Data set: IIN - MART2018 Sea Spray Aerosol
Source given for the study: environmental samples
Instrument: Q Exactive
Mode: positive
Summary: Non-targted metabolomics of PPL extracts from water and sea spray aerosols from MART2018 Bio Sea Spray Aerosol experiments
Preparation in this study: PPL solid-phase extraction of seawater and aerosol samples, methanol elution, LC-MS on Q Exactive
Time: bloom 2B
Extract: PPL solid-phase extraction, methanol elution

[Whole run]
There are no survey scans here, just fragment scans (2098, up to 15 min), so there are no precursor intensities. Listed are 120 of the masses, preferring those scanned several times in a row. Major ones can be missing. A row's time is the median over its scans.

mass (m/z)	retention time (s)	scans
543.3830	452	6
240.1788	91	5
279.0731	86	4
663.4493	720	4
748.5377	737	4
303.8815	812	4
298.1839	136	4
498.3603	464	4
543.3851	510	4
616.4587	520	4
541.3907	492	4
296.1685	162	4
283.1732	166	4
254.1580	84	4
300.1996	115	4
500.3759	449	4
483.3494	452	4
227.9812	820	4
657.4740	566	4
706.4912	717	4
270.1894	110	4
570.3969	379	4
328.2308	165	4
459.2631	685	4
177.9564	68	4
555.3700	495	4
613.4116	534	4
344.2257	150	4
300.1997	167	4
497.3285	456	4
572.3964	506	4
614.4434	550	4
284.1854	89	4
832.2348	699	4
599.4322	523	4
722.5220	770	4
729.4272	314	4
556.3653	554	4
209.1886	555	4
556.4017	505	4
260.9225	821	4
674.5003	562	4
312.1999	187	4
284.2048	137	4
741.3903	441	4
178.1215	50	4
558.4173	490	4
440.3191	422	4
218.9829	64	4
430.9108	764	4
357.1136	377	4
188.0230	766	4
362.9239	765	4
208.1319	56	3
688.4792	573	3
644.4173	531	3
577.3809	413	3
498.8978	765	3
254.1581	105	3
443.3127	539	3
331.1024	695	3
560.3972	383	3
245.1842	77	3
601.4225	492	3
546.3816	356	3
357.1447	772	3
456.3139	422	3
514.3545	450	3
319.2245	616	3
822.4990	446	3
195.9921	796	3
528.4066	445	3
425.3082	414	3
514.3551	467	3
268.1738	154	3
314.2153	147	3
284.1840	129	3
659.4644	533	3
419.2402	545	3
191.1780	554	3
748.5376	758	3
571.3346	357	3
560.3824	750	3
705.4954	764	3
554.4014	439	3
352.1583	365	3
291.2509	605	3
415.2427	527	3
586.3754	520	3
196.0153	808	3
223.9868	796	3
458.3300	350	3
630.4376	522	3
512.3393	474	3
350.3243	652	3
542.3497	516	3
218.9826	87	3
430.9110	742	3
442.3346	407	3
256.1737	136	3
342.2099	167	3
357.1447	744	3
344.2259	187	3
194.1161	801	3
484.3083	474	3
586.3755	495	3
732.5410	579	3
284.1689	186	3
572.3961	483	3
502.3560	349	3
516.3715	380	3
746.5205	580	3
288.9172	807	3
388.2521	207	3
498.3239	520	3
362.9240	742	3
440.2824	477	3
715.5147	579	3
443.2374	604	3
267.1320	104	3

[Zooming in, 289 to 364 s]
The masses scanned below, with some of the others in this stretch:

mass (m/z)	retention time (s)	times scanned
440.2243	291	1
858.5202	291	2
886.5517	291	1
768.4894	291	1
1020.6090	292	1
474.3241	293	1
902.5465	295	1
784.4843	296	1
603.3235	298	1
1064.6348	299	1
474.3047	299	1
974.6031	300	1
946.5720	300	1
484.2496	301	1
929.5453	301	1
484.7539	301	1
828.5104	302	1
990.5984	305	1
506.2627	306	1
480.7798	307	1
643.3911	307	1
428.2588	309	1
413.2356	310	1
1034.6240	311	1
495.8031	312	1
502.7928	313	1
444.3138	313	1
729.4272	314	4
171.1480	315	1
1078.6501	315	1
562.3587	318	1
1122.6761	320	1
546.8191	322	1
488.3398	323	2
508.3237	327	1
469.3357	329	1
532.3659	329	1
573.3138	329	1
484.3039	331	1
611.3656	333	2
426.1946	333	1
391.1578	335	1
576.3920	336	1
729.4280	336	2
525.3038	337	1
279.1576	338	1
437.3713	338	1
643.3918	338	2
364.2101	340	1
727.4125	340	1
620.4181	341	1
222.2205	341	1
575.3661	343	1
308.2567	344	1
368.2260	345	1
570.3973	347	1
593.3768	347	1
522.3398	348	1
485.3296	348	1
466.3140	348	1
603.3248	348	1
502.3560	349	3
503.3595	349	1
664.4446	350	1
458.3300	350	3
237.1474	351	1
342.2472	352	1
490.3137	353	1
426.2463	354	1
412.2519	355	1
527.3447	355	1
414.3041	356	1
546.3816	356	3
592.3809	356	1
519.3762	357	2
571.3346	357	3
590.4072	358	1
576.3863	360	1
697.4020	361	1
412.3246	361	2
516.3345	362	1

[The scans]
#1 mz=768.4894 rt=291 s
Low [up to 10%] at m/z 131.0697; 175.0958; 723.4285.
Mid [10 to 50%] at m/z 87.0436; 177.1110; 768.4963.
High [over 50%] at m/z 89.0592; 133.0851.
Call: C34H74NO17+; most likely C34H70O17 as [M+NH4]+. No structure assigned. Likely class: Organooxygen compounds.
Peak formulas, by exact mass: 768.4963 = C34H74NO17+ (precursor); 177.1110 = C8H17O4+; 175.0958 = C8H15O4+; 133.0851 = C6H13O3+; 131.0697 = C6H11O3+; 89.0592 = C4H9O2+; 87.0436 = C4H7O2+
Structure candidates for C34H70O17 [M+NH4]+, most likely first: CCC(CO)(COCCOCCOCCOCCOCCOCCOCCO)COCCOCCOCCOCCOCCOCCOCCO (in silico): 7%; CCC(COCCOCCOCCOCCO)(COCCOCCOCCOCCOCCO)COCCOCCOCCOCCOCCO (in silico): 4%; other: 89%

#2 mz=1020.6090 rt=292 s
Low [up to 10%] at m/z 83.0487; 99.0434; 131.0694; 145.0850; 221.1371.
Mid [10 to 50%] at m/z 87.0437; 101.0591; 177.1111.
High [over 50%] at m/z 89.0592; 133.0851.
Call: Fragments with one fitting formula: 145.0850 C7H13O3+, 133.0851 C6H13O3+, 131.0694 C6H11O3+, 101.0591 C5H9O2+, 99.0434 C5H7O2+, 89.0592 C4H9O2+, 87.0437 C4H7O2+.

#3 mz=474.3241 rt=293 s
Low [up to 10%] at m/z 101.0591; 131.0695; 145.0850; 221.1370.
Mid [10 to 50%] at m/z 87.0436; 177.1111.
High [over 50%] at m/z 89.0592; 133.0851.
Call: C21H48NO10+; most likely C21H44O10 as [M+NH4]+. No structure assigned. Likely class: Organooxygen compounds.
Peak formulas, by exact mass: 177.1111 = C8H17O4+; 145.0850 = C7H13O3+; 133.0851 = C6H13O3+; 131.0695 = C6H11O3+; 101.0591 = C5H9O2+; 89.0592 = C4H9O2+; 87.0436 = C4H7O2+
Structure candidates for C21H44O10 [M+NH4]+, most likely first: CCOCCOCCOCCOCCOCCOCCOCCOCCOCCOC: 12%; other: 88%

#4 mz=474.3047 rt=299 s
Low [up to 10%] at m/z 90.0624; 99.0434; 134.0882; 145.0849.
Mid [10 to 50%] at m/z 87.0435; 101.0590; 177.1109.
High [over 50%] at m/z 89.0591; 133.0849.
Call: Fragments with one fitting formula: 145.0849 C7H13O3+, 133.0849 C6H13O3+, 101.0590 C5H9O2+, 89.0591 C4H9O2+, 87.0435 C4H7O2+.

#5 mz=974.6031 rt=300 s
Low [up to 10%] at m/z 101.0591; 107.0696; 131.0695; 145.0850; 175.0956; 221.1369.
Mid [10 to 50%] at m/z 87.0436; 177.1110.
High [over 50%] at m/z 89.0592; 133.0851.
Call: C43H92NO22+; most likely C43H88O22 as [M+NH4]+. No structure assigned.
Peak formulas, by exact mass: 177.1110 = C8H17O4+; 145.0850 = C7H13O3+; 133.0851 = C6H13O3+; 131.0695 = C6H11O3+; 101.0591 = C5H9O2+; 89.0592 = C4H9O2+; 87.0436 = C4H7O2+
Structure candidates for C43H88O22 [M+NH4]+, most likely first: COCCOCCOCCOCCOCCOCCOCCOCCOCCOCCOCCOCCOCCOCCOCCOCCOCCOCCOCCOCCOCCO: 44%; other: 56%

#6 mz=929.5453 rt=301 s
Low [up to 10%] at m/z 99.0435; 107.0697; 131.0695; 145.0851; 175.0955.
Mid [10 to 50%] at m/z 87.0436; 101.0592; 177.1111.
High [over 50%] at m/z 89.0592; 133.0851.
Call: Tentative composition C41H85O22+.
Peak formulas, by exact mass: 177.1111 = C8H17O4+; 145.0851 = C7H13O3+; 133.0851 = C6H13O3+; 131.0695 = C6H11O3+; 101.0592 = C5H9O2+; 89.0592 = C4H9O2+; 87.0436 = C4H7O2+

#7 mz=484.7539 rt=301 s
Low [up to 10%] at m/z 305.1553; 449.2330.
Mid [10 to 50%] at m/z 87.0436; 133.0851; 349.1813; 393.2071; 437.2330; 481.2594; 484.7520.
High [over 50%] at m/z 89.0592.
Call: Fragments with one fitting formula: 133.0851 C6H13O3+, 89.0592 C4H9O2+, 87.0436 C4H7O2+.

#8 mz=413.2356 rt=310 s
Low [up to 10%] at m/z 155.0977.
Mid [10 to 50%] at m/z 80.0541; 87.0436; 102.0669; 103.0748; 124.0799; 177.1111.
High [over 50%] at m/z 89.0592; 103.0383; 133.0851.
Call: Reads as magnesium adduct ion (MgC15H39N3O6S+).

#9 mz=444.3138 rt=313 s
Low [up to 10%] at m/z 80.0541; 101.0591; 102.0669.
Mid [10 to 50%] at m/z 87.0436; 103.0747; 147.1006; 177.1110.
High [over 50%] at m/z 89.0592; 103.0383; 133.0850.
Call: C20H46NO9+; most likely C20H42O9 as [M+NH4]+. No structure assigned. Likely class: Organooxygen compounds.
Peak formulas, by exact mass: 177.1110 = C8H17O4+; 147.1006 = C7H15O3+; 133.0850 = C6H13O3+; 103.0747 = C5H11O2+; 103.0383 = C4H7O3+; 101.0591 = C5H9O2+; 89.0592 = C4H9O2+; 87.0436 = C4H7O2+
Structure candidates for C20H42O9 [M+NH4]+, most likely first: CC(O)COC(C)COC(C)COC(C)COCCOCCOCCOCCO (in silico): 12%; CC(CO)OCC(C)OCC(C)OCC(C)OCCOCCOCCOCCO (in silico): 9%; other: 79%

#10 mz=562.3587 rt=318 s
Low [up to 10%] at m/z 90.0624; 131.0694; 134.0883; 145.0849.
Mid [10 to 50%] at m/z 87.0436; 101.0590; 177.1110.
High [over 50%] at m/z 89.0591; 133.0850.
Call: Fragments with one fitting formula: 145.0849 C7H13O3+, 133.0850 C6H13O3+, 101.0590 C5H9O2+, 89.0591 C4H9O2+, 87.0436 C4H7O2+. Ranked ion formulas (unconfirmed): C27H53N3O7P+ 0.20.

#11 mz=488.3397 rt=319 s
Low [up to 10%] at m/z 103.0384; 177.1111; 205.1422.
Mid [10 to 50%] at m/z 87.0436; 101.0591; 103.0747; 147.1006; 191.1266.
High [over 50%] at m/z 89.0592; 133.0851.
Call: C22H50NO10+; most likely C22H46O10 as [M+NH4]+. No structure assigned. Likely class: Organooxygen compounds.
Peak formulas, by exact mass: 205.1422 = C10H21O4+; 191.1266 = C9H19O4+; 177.1111 = C8H17O4+; 147.1006 = C7H15O3+; 133.0851 = C6H13O3+; 103.0747 = C5H11O2+; 103.0384 = C4H7O3+; 101.0591 = C5H9O2+; 89.0592 = C4H9O2+; 87.0436 = C4H7O2+
Structure candidates for C22H46O10 [M+NH4]+, most likely first: CCCOCCOCCOCCOCCOCCOCCOCCOCCOCCOC: 28%; COCCOCCOCCOCCOCCOCCOCCOCCOCCOC(C)C: 11%; other: 61%

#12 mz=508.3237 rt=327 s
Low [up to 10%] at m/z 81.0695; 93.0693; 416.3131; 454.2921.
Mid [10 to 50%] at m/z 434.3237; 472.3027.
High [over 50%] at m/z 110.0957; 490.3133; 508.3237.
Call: Ion formula C28H46NO7+; adduct and structure open.
Peak formulas, by exact mass: 508.3237 = C28H46NO7+ (precursor); 490.3133 = C28H44NO6+; 472.3027 = C28H42NO5+; 434.3237 = C26H44NO4+; 416.3131 = C26H42NO3+; 110.0957 = C7H12N+; 93.0693 = C7H9+

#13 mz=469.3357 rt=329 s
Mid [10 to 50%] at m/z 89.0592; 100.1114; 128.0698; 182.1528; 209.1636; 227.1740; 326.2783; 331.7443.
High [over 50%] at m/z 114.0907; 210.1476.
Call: C24H45N4O5+; most likely C24H44N4O5 as [M+H]+. No structure assigned.
Peak formulas, by exact mass: 326.2783 = C18H36N3O2+; 227.1740 = C12H23N2O2+; 210.1476 = C12H20NO2+; 209.1636 = C12H21N2O+; 182.1528 = C11H20NO+; 128.0698 = C6H10NO2+; 114.0907 = C6H12NO+; 100.1114 = C6H14N+

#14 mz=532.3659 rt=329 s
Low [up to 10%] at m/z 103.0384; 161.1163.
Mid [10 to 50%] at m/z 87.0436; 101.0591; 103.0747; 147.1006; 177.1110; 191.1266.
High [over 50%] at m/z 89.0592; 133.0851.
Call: C24H54NO11+; most likely C24H50O11 as [M+NH4]+. No structure assigned. Likely class: Organooxygen compounds.
Peak formulas, by exact mass: 191.1266 = C9H19O4+; 177.1110 = C8H17O4+; 161.1163 = C8H17O3+; 147.1006 = C7H15O3+; 133.0851 = C6H13O3+; 103.0747 = C5H11O2+; 103.0384 = C4H7O3+; 101.0591 = C5H9O2+; 89.0592 = C4H9O2+; 87.0436 = C4H7O2+
Structure candidates for C24H50O11 [M+NH4]+, most likely first: COCCOCCOCCOCCOCCOCCOCCOCCOCCOCCOC(C)C: 11%; other: 89%

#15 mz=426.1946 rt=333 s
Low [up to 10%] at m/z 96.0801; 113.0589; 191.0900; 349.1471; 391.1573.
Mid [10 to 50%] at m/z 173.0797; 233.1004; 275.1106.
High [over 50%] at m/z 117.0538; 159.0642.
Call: C17H32NO11+; most likely C17H28O11 as [M+NH4]+. No structure assigned.
Peak formulas, by exact mass: 391.1573 = C17H27O10+; 349.1471 = C15H25O9+; 275.1106 = C12H19O7+; 233.1004 = C10H17O6+; 191.0900 = C8H15O5+; 173.0797 = C8H13O4+; 159.0642 = C7H11O4+; 117.0538 = C5H9O3+; 113.0589 = C6H9O2+

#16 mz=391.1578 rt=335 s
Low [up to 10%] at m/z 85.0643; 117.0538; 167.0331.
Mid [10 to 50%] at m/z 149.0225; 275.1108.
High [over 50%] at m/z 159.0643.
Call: Appears at about the same time as scan 15, and together they fit one molecule, C17H28O11, as [M+NH4]+ there and [M+H-H2O]+ here. Going by this scan only: Ranked ion formulas (unconfirmed): C17H27O10+ 0.82. Top candidate: [M+H]+ of C17H26O10. If C17H27O10+: fragments: 275.1108 C12H19O7+, 159.0643 C7H11O4+, 149.0225 C8H5O3+, 117.0538 C5H9O3+.

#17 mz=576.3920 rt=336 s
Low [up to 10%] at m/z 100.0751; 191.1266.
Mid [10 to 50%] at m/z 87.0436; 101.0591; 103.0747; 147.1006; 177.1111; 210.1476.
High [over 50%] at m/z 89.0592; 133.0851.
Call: C26H58NO12+; most likely C26H54O12 as [M+NH4]+. No structure assigned. Likely class: Organooxygen compounds.
Peak formulas, by exact mass: 210.1476 = C12H20NO2+; 191.1266 = C9H19O4+; 177.1111 = C8H17O4+; 147.1006 = C7H15O3+; 133.0851 = C6H13O3+; 103.0747 = C5H11O2+; 101.0591 = C5H9O2+; 89.0592 = C4H9O2+; 87.0436 = C4H7O2+
Structure candidates for C26H54O12 [M+NH4]+, most likely first: COCCOCCOCCOCCOCCOCCOCCOCCOCCOCCOCCOC(C)C: 16%; CCCCOCCOCCOCCOCCOCCOCCOCCOCCOCCOCCOCCO: 8%; other: 76%

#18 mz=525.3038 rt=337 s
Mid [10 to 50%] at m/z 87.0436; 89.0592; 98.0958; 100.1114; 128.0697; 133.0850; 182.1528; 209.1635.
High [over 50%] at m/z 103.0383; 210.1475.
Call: Fragments with one fitting formula: 133.0850 C6H13O3+, 128.0697 C6H10NO2+, 103.0383 C4H7O3+, 100.1114 C6H14N+, 98.0958 C6H12N+, 89.0592 C4H9O2+, 87.0436 C4H7O2+.

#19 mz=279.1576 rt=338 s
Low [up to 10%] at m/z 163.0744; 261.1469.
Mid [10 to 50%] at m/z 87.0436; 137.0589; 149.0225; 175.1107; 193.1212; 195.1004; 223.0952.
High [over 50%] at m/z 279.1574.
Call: Ion formula C16H23O4+; adduct and structure open.
Peak formulas, by exact mass: 279.1574 = C16H23O4+ (precursor); 261.1469 = C16H21O3+; 223.0952 = C12H15O4+; 195.1004 = C11H15O3+; 193.1212 = C12H17O2+; 175.1107 = C12H15O+; 163.0744 = C10H11O2+; 149.0225 = C8H5O3+; 137.0589 = C8H9O2+; 87.0436 = C4H7O2+

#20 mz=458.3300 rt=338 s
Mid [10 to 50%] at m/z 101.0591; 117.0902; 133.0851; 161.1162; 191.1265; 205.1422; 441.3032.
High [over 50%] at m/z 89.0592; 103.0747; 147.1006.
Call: C21H48NO9+; most likely C21H44O9 as [M+NH4]+. No structure assigned. Likely class: Organooxygen compounds.
Peak formulas, by exact mass: 441.3032 = C21H45O9+; 205.1422 = C10H21O4+; 191.1265 = C9H19O4+; 161.1162 = C8H17O3+; 147.1006 = C7H15O3+; 133.0851 = C6H13O3+; 117.0902 = C6H13O2+; 103.0747 = C5H11O2+; 101.0591 = C5H9O2+; 89.0592 = C4H9O2+

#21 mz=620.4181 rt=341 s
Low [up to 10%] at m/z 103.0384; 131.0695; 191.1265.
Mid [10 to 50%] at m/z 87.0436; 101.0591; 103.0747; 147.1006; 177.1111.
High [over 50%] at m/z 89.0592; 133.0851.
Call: C28H62NO13+; most likely C28H58O13 as [M+NH4]+. No structure assigned. Likely class: Organooxygen compounds.
Peak formulas, by exact mass: 191.1265 = C9H19O4+; 177.1111 = C8H17O4+; 147.1006 = C7H15O3+; 133.0851 = C6H13O3+; 131.0695 = C6H11O3+; 103.0747 = C5H11O2+; 103.0384 = C4H7O3+; 101.0591 = C5H9O2+; 89.0592 = C4H9O2+; 87.0436 = C4H7O2+

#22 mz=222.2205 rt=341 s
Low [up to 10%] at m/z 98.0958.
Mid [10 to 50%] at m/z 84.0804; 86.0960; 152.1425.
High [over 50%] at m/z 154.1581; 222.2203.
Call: Ion formula C15H28N+; adduct and structure open.
Peak formulas, by exact mass: 222.2203 = C15H28N+ (precursor); 154.1581 = C10H20N+; 152.1425 = C10H18N+; 98.0958 = C6H12N+; 86.0960 = C5H12N+; 84.0804 = C5H10N+
Structure candidates, most likely first: CC(C)=CC[N+]1(CC=C(C)C)CCCCC1 as [M]+ (in silico): 13%; 3-methyl-N,N-bis(3-methylbut-2-enyl)but-2-en-1-amine, CC(C)=CCN(CC=C(C)C)CC=C(C)C as [M+H]+: 7%; other: 80%

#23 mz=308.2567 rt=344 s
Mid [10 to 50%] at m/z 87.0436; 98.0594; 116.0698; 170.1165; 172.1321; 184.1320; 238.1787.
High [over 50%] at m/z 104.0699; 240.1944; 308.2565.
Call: Ion formula C19H34NO2+; adduct and structure open.
Peak formulas, by exact mass: 308.2565 = C19H34NO2+ (precursor); 240.1944 = C14H26NO2+; 238.1787 = C14H24NO2+; 184.1320 = C10H18NO2+; 172.1321 = C9H18NO2+; 170.1165 = C9H16NO2+; 116.0698 = C5H10NO2+; 104.0699 = C4H10NO2+; 98.0594 = C5H8NO+; 87.0436 = C4H7O2+

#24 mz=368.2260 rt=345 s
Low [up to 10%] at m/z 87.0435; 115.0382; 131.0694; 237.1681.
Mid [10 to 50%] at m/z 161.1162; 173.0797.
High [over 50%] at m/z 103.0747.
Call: C16H34NO8+; most likely C16H30O8 as [M+NH4]+. No structure assigned.
Peak formulas, by exact mass: 237.1681 = C11H25O5+; 173.0797 = C8H13O4+; 161.1162 = C8H17O3+; 131.0694 = C6H11O3+; 115.0382 = C5H7O3+; 103.0747 = C5H11O2+; 87.0435 = C4H7O2+

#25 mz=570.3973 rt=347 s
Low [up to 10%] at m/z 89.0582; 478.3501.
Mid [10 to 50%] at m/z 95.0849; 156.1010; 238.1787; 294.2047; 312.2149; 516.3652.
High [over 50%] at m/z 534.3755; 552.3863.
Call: C31H56NO8+; most likely C31H55NO8 as [M+H]+. No structure assigned.
Peak formulas, by exact mass: 552.3863 = C31H54NO7+; 534.3755 = C31H52NO6+; 516.3652 = C31H50NO5+; 478.3501 = C28H48NO5+; 312.2149 = C17H30NO4+; 294.2047 = C17H28NO3+; 238.1787 = C14H24NO2+; 156.1010 = C8H14NO2+; 95.0849 = C7H11+

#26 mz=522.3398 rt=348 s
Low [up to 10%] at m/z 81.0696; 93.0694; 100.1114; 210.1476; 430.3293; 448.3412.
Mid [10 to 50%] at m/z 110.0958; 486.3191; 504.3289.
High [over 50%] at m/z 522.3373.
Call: Ion formula C29H48NO7+; adduct and structure open.
Peak formulas, by exact mass: 522.3373 = C29H48NO7+ (precursor); 504.3289 = C29H46NO6+; 486.3191 = C29H44NO5+; 430.3293 = C27H44NO3+; 210.1476 = C12H20NO2+; 110.0958 = C7H12N+; 100.1114 = C6H14N+; 93.0694 = C7H9+; 81.0696 = C6H9+

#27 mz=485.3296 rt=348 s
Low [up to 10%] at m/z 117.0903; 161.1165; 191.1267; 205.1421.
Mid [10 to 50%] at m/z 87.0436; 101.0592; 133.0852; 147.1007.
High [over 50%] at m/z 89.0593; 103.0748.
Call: Ion formula C23H49O10+; adduct and structure open. Likely class: Organooxygen compounds.
Peak formulas, by exact mass: 205.1421 = C10H21O4+; 191.1267 = C9H19O4+; 161.1165 = C8H17O3+; 147.1007 = C7H15O3+; 133.0852 = C6H13O3+; 117.0903 = C6H13O2+; 103.0748 = C5H11O2+; 101.0592 = C5H9O2+; 89.0593 = C4H9O2+; 87.0436 = C4H7O2+

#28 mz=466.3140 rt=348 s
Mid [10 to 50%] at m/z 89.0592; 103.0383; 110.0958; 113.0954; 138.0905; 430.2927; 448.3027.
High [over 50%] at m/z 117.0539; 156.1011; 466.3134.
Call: Ion formula C26H44NO6+; adduct and structure open.
Peak formulas, by exact mass: 466.3134 = C26H44NO6+ (precursor); 448.3027 = C26H42NO5+; 430.2927 = C26H40NO4+; 156.1011 = C8H14NO2+; 138.0905 = C8H12NO+; 117.0539 = C5H9O3+; 113.0954 = C7H13O+; 110.0958 = C7H12N+; 103.0383 = C4H7O3+

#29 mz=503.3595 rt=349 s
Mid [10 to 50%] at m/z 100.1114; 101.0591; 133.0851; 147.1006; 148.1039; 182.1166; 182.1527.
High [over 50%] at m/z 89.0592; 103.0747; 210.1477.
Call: Tentative composition C23H52NO10+. What was isolated is the M+1 isotope of that ion.

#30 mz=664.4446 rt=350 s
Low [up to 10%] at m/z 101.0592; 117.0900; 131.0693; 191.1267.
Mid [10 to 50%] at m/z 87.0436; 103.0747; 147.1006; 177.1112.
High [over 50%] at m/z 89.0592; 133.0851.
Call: C30H66NO14+; most likely C30H62O14 as [M+NH4]+. No structure assigned. Likely class: Organooxygen compounds.
Peak formulas, by exact mass: 191.1267 = C9H19O4+; 177.1112 = C8H17O4+; 147.1006 = C7H15O3+; 133.0851 = C6H13O3+; 131.0693 = C6H11O3+; 103.0747 = C5H11O2+; 101.0592 = C5H9O2+; 89.0592 = C4H9O2+; 87.0436 = C4H7O2+

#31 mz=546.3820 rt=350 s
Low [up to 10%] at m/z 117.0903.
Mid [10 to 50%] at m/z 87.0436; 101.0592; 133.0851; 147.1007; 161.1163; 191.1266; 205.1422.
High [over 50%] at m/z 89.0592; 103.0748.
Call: Tentative composition C25H56NO11+.
Peak formulas, by exact mass: 205.1422 = C10H21O4+; 191.1266 = C9H19O4+; 161.1163 = C8H17O3+; 147.1007 = C7H15O3+; 133.0851 = C6H13O3+; 117.0903 = C6H13O2+; 103.0748 = C5H11O2+; 101.0592 = C5H9O2+; 89.0592 = C4H9O2+; 87.0436 = C4H7O2+
Structure candidates for C25H52O11 [M+NH4]+, most likely first: CCCCOCCOCCOCCOCCOCCOCCOCCOCCOCCOCCOC: 24%; other: 76%

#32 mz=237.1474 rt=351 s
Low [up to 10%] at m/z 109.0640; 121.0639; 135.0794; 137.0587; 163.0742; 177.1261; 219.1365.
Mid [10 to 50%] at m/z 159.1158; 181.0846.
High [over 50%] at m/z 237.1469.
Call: Ion formula C14H21O3+; adduct and structure open.
Peak formulas, by exact mass: 237.1469 = C14H21O3+ (precursor); 219.1365 = C14H19O2+; 181.0846 = C10H13O3+; 177.1261 = C12H17O+; 163.0742 = C10H11O2+; 159.1158 = C12H15+; 137.0587 = C8H9O2+; 135.0794 = C9H11O+; 121.0639 = C8H9O+; 109.0640 = C7H9O+

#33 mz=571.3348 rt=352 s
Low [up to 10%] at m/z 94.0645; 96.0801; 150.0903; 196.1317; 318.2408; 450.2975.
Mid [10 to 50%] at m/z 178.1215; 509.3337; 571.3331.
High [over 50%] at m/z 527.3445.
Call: C32H47N2O7+; most likely C32H46N2O7 as [M+H]+. No structure assigned.
Peak formulas, by exact mass: 571.3331 = C32H47N2O7+ (precursor); 527.3445 = C31H47N2O5+; 509.3337 = C31H45N2O4+; 450.2975 = C29H40NO3+; 318.2408 = C20H32NO2+; 196.1317 = C11H18NO2+; 178.1215 = C11H16NO+; 150.0903 = C9H12NO+; 96.0801 = C6H10N+; 94.0645 = C6H8N+

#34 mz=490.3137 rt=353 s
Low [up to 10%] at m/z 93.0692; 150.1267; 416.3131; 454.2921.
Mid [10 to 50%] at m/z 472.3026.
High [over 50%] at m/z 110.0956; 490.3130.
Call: Ion formula C28H44NO6+; adduct and structure open.
Peak formulas, by exact mass: 490.3130 = C28H44NO6+ (precursor); 472.3026 = C28H42NO5+; 416.3131 = C26H42NO3+; 110.0956 = C7H12N+; 93.0692 = C7H9+

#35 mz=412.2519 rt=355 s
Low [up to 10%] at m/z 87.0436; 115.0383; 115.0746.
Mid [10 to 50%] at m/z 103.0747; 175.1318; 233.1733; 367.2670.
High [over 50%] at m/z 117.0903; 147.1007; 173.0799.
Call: Ranked ion formulas (unconfirmed): C18H38NO9+ 0.55. If C18H38NO9+: peaks explained: 233.1733 C12H25O4+, 175.1318 C9H19O3+, 173.0799 C8H13O4+, 147.1007 C7H15O3+, 117.0903 C6H13O2+, 115.0746 C6H11O2+, 115.0383 C5H7O3+, 103.0747 C5H11O2+, 87.0436 C4H7O2+.

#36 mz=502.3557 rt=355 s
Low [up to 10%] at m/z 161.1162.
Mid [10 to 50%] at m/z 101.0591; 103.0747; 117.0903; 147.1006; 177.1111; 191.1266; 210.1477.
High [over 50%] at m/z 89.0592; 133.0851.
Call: C23H52NO10+; most likely C23H48O10 as [M+NH4]+. No structure assigned. Likely class: Organooxygen compounds.
Peak formulas, by exact mass: 210.1477 = C12H20NO2+; 191.1266 = C9H19O4+; 177.1111 = C8H17O4+; 161.1162 = C8H17O3+; 147.1006 = C7H15O3+; 133.0851 = C6H13O3+; 117.0903 = C6H13O2+; 103.0747 = C5H11O2+; 101.0591 = C5H9O2+; 89.0592 = C4H9O2+

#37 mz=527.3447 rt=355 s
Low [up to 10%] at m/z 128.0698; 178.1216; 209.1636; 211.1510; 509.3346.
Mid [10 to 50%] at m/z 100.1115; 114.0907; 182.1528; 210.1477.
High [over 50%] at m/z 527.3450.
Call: Tentative composition C31H47N2O5+.
Peak formulas, by exact mass: 527.3450 = C31H47N2O5+ (precursor); 509.3346 = C31H45N2O4+; 210.1477 = C12H20NO2+; 209.1636 = C12H21N2O+; 182.1528 = C11H20NO+; 178.1216 = C11H16NO+; 128.0698 = C6H10NO2+; 114.0907 = C6H12NO+; 100.1115 = C6H14N+

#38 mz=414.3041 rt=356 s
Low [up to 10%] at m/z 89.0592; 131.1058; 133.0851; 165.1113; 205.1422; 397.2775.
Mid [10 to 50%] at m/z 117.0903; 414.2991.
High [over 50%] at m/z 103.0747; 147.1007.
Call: C19H44NO8+; most likely C19H40O8 as [M+NH4]+. No structure assigned. Likely class: Organooxygen compounds.
Peak formulas, by exact mass: 414.2991 = C19H44NO8+ (precursor); 397.2775 = C19H41O8+; 205.1422 = C10H21O4+; 165.1113 = C7H17O4+; 147.1007 = C7H15O3+; 133.0851 = C6H13O3+; 131.1058 = C7H15O2+; 117.0903 = C6H13O2+; 103.0747 = C5H11O2+; 89.0592 = C4H9O2+

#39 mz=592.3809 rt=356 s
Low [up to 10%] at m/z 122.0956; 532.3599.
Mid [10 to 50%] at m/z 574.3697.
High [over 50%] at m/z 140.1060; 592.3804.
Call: Ion formula C33H54NO8+; adduct and structure open.
Peak formulas, by exact mass: 592.3804 = C33H54NO8+ (precursor); 574.3697 = C33H52NO7+; 532.3599 = C31H50NO6+; 140.1060 = C8H14NO+; 122.0956 = C8H12N+

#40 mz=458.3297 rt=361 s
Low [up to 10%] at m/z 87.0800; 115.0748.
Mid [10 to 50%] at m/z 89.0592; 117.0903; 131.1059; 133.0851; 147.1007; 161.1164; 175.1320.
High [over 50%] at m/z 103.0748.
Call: C21H48NO9+; most likely C21H44O9 as [M+NH4]+. No structure assigned. Likely class: Organooxygen compounds.
Peak formulas, by exact mass: 175.1320 = C9H19O3+; 161.1164 = C8H17O3+; 147.1007 = C7H15O3+; 133.0851 = C6H13O3+; 131.1059 = C7H15O2+; 117.0903 = C6H13O2+; 115.0748 = C6H11O2+; 103.0748 = C5H11O2+; 89.0592 = C4H9O2+; 87.0800 = C5H11O+

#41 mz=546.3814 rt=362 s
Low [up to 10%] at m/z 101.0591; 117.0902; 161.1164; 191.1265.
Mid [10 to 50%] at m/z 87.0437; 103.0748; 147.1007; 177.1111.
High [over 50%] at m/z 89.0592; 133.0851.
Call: Tentative composition C25H56NO11+.
Peak formulas, by exact mass: 191.1265 = C9H19O4+; 177.1111 = C8H17O4+; 161.1164 = C8H17O3+; 147.1007 = C7H15O3+; 133.0851 = C6H13O3+; 117.0902 = C6H13O2+; 103.0748 = C5H11O2+; 101.0591 = C5H9O2+; 89.0592 = C4H9O2+; 87.0437 = C4H7O2+
Structure candidates for C25H52O11 [M+NH4]+, most likely first: CCCCOCCOCCOCCOCCOCCOCCOCCOCCOCCOCCOC: 24%; other: 76%

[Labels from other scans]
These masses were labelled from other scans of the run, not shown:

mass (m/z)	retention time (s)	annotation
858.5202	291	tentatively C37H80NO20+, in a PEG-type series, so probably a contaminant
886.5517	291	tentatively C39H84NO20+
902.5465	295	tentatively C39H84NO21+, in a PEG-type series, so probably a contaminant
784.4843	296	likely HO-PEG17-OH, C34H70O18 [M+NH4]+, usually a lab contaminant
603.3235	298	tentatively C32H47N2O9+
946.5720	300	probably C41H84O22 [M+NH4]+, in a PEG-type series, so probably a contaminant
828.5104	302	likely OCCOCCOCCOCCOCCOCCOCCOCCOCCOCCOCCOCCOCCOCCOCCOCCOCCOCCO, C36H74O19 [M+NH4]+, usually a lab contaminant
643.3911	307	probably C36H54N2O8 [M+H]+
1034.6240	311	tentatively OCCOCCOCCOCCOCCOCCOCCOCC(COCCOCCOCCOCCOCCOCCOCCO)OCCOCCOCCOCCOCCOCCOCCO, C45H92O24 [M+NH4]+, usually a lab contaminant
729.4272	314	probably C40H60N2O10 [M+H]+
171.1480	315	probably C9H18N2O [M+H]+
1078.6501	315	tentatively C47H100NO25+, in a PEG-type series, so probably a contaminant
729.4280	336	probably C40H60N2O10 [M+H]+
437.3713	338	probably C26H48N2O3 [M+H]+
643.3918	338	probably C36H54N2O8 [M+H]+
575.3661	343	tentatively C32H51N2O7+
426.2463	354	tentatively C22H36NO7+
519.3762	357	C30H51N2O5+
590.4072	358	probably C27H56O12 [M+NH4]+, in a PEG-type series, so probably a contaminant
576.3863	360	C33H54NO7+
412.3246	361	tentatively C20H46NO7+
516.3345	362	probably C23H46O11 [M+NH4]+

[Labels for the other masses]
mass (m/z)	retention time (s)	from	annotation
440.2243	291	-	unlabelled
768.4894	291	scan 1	probably C34H70O17 [M+NH4]+
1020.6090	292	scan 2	unlabelled
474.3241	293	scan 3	probably C21H44O10 [M+NH4]+
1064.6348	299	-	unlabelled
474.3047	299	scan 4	unlabelled
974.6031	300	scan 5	probably C43H88O22 [M+NH4]+
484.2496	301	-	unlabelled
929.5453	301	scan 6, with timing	probably [M+H]+ of the molecule that gives 946.5720 (C41H84O22), in a PEG-type series, so probably a contaminant
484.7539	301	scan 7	unlabelled
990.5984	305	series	probably a PEG-type polymer or detergent, in a series with steps of C2H4O
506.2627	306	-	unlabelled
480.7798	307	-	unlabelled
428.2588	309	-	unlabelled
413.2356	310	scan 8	probably a magnesium adduct ion
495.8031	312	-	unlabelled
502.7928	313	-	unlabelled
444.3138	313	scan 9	probably C20H42O9 [M+NH4]+, in a PEG-type series, so probably a contaminant
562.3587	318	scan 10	unlabelled
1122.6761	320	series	probably a PEG-type polymer or detergent, in a series with steps of C2H4O
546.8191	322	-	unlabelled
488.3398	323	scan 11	probably C22H46O10 [M+NH4]+, in a PEG-type series, so probably a contaminant
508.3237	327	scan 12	C28H46NO7+
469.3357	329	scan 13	probably C24H44N4O5 [M+H]+
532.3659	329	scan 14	probably C24H50O11 [M+NH4]+, in a PEG-type series, so probably a contaminant
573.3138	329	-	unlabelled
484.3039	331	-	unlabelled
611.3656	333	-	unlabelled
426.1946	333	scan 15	probably C17H28O11 [M+NH4]+
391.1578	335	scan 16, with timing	probably [M+H-H2O]+ of the molecule that gives 426.1946 (C17H28O11)
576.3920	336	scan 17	probably C26H54O12 [M+NH4]+, in a PEG-type series, so probably a contaminant
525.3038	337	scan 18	unlabelled
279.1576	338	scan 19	C16H23O4+
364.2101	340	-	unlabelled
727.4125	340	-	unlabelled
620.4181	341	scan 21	probably C28H58O13 [M+NH4]+, in a PEG-type series, so probably a contaminant
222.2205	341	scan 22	C15H28N+
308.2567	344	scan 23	C19H34NO2+
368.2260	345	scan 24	probably C16H30O8 [M+NH4]+
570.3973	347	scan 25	probably C31H55NO8 [M+H]+
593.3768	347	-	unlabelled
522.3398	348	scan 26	C29H48NO7+
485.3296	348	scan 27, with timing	probably [M+H]+ of the molecule that gives 502.3560 (C23H48O10), in a PEG-type series, so probably a contaminant
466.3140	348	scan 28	C26H44NO6+
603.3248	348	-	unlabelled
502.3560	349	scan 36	probably C23H48O10 [M+NH4]+, in a PEG-type series, so probably a contaminant
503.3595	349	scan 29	perhaps an isotope peak of C23H52NO10+
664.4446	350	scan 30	probably C30H62O14 [M+NH4]+, in a PEG-type series, so probably a contaminant
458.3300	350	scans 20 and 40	probably C21H44O9 [M+NH4]+, in a PEG-type series, so probably a contaminant
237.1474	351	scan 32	C14H21O3+
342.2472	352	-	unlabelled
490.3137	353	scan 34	C28H44NO6+
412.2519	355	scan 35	unlabelled
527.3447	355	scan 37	tentatively C31H47N2O5+
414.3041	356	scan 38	probably C19H40O8 [M+NH4]+, in a PEG-type series, so probably a contaminant
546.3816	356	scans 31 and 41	tentatively C25H56NO11+, in a PEG-type series, so probably a contaminant
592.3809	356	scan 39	C33H54NO8+
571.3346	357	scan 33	probably C32H46N2O7 [M+H]+
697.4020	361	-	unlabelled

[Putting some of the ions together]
- At 300 s, 2 masses probably come from one molecule, C41H84O22, in a PEG-type series, so probably a contaminant: 946.5720 [M+NH4]+ and 929.5453 [M+H]+.
- At 333 s, 2 masses probably come from one molecule, C17H28O11: 426.1946 [M+NH4]+ and 391.1578 [M+H-H2O]+.
- At 349 s, 2 masses probably come from one molecule, C23H48O10, in a PEG-type series, so probably a contaminant: 502.3560 [M+NH4]+ and 485.3296 [M+H]+.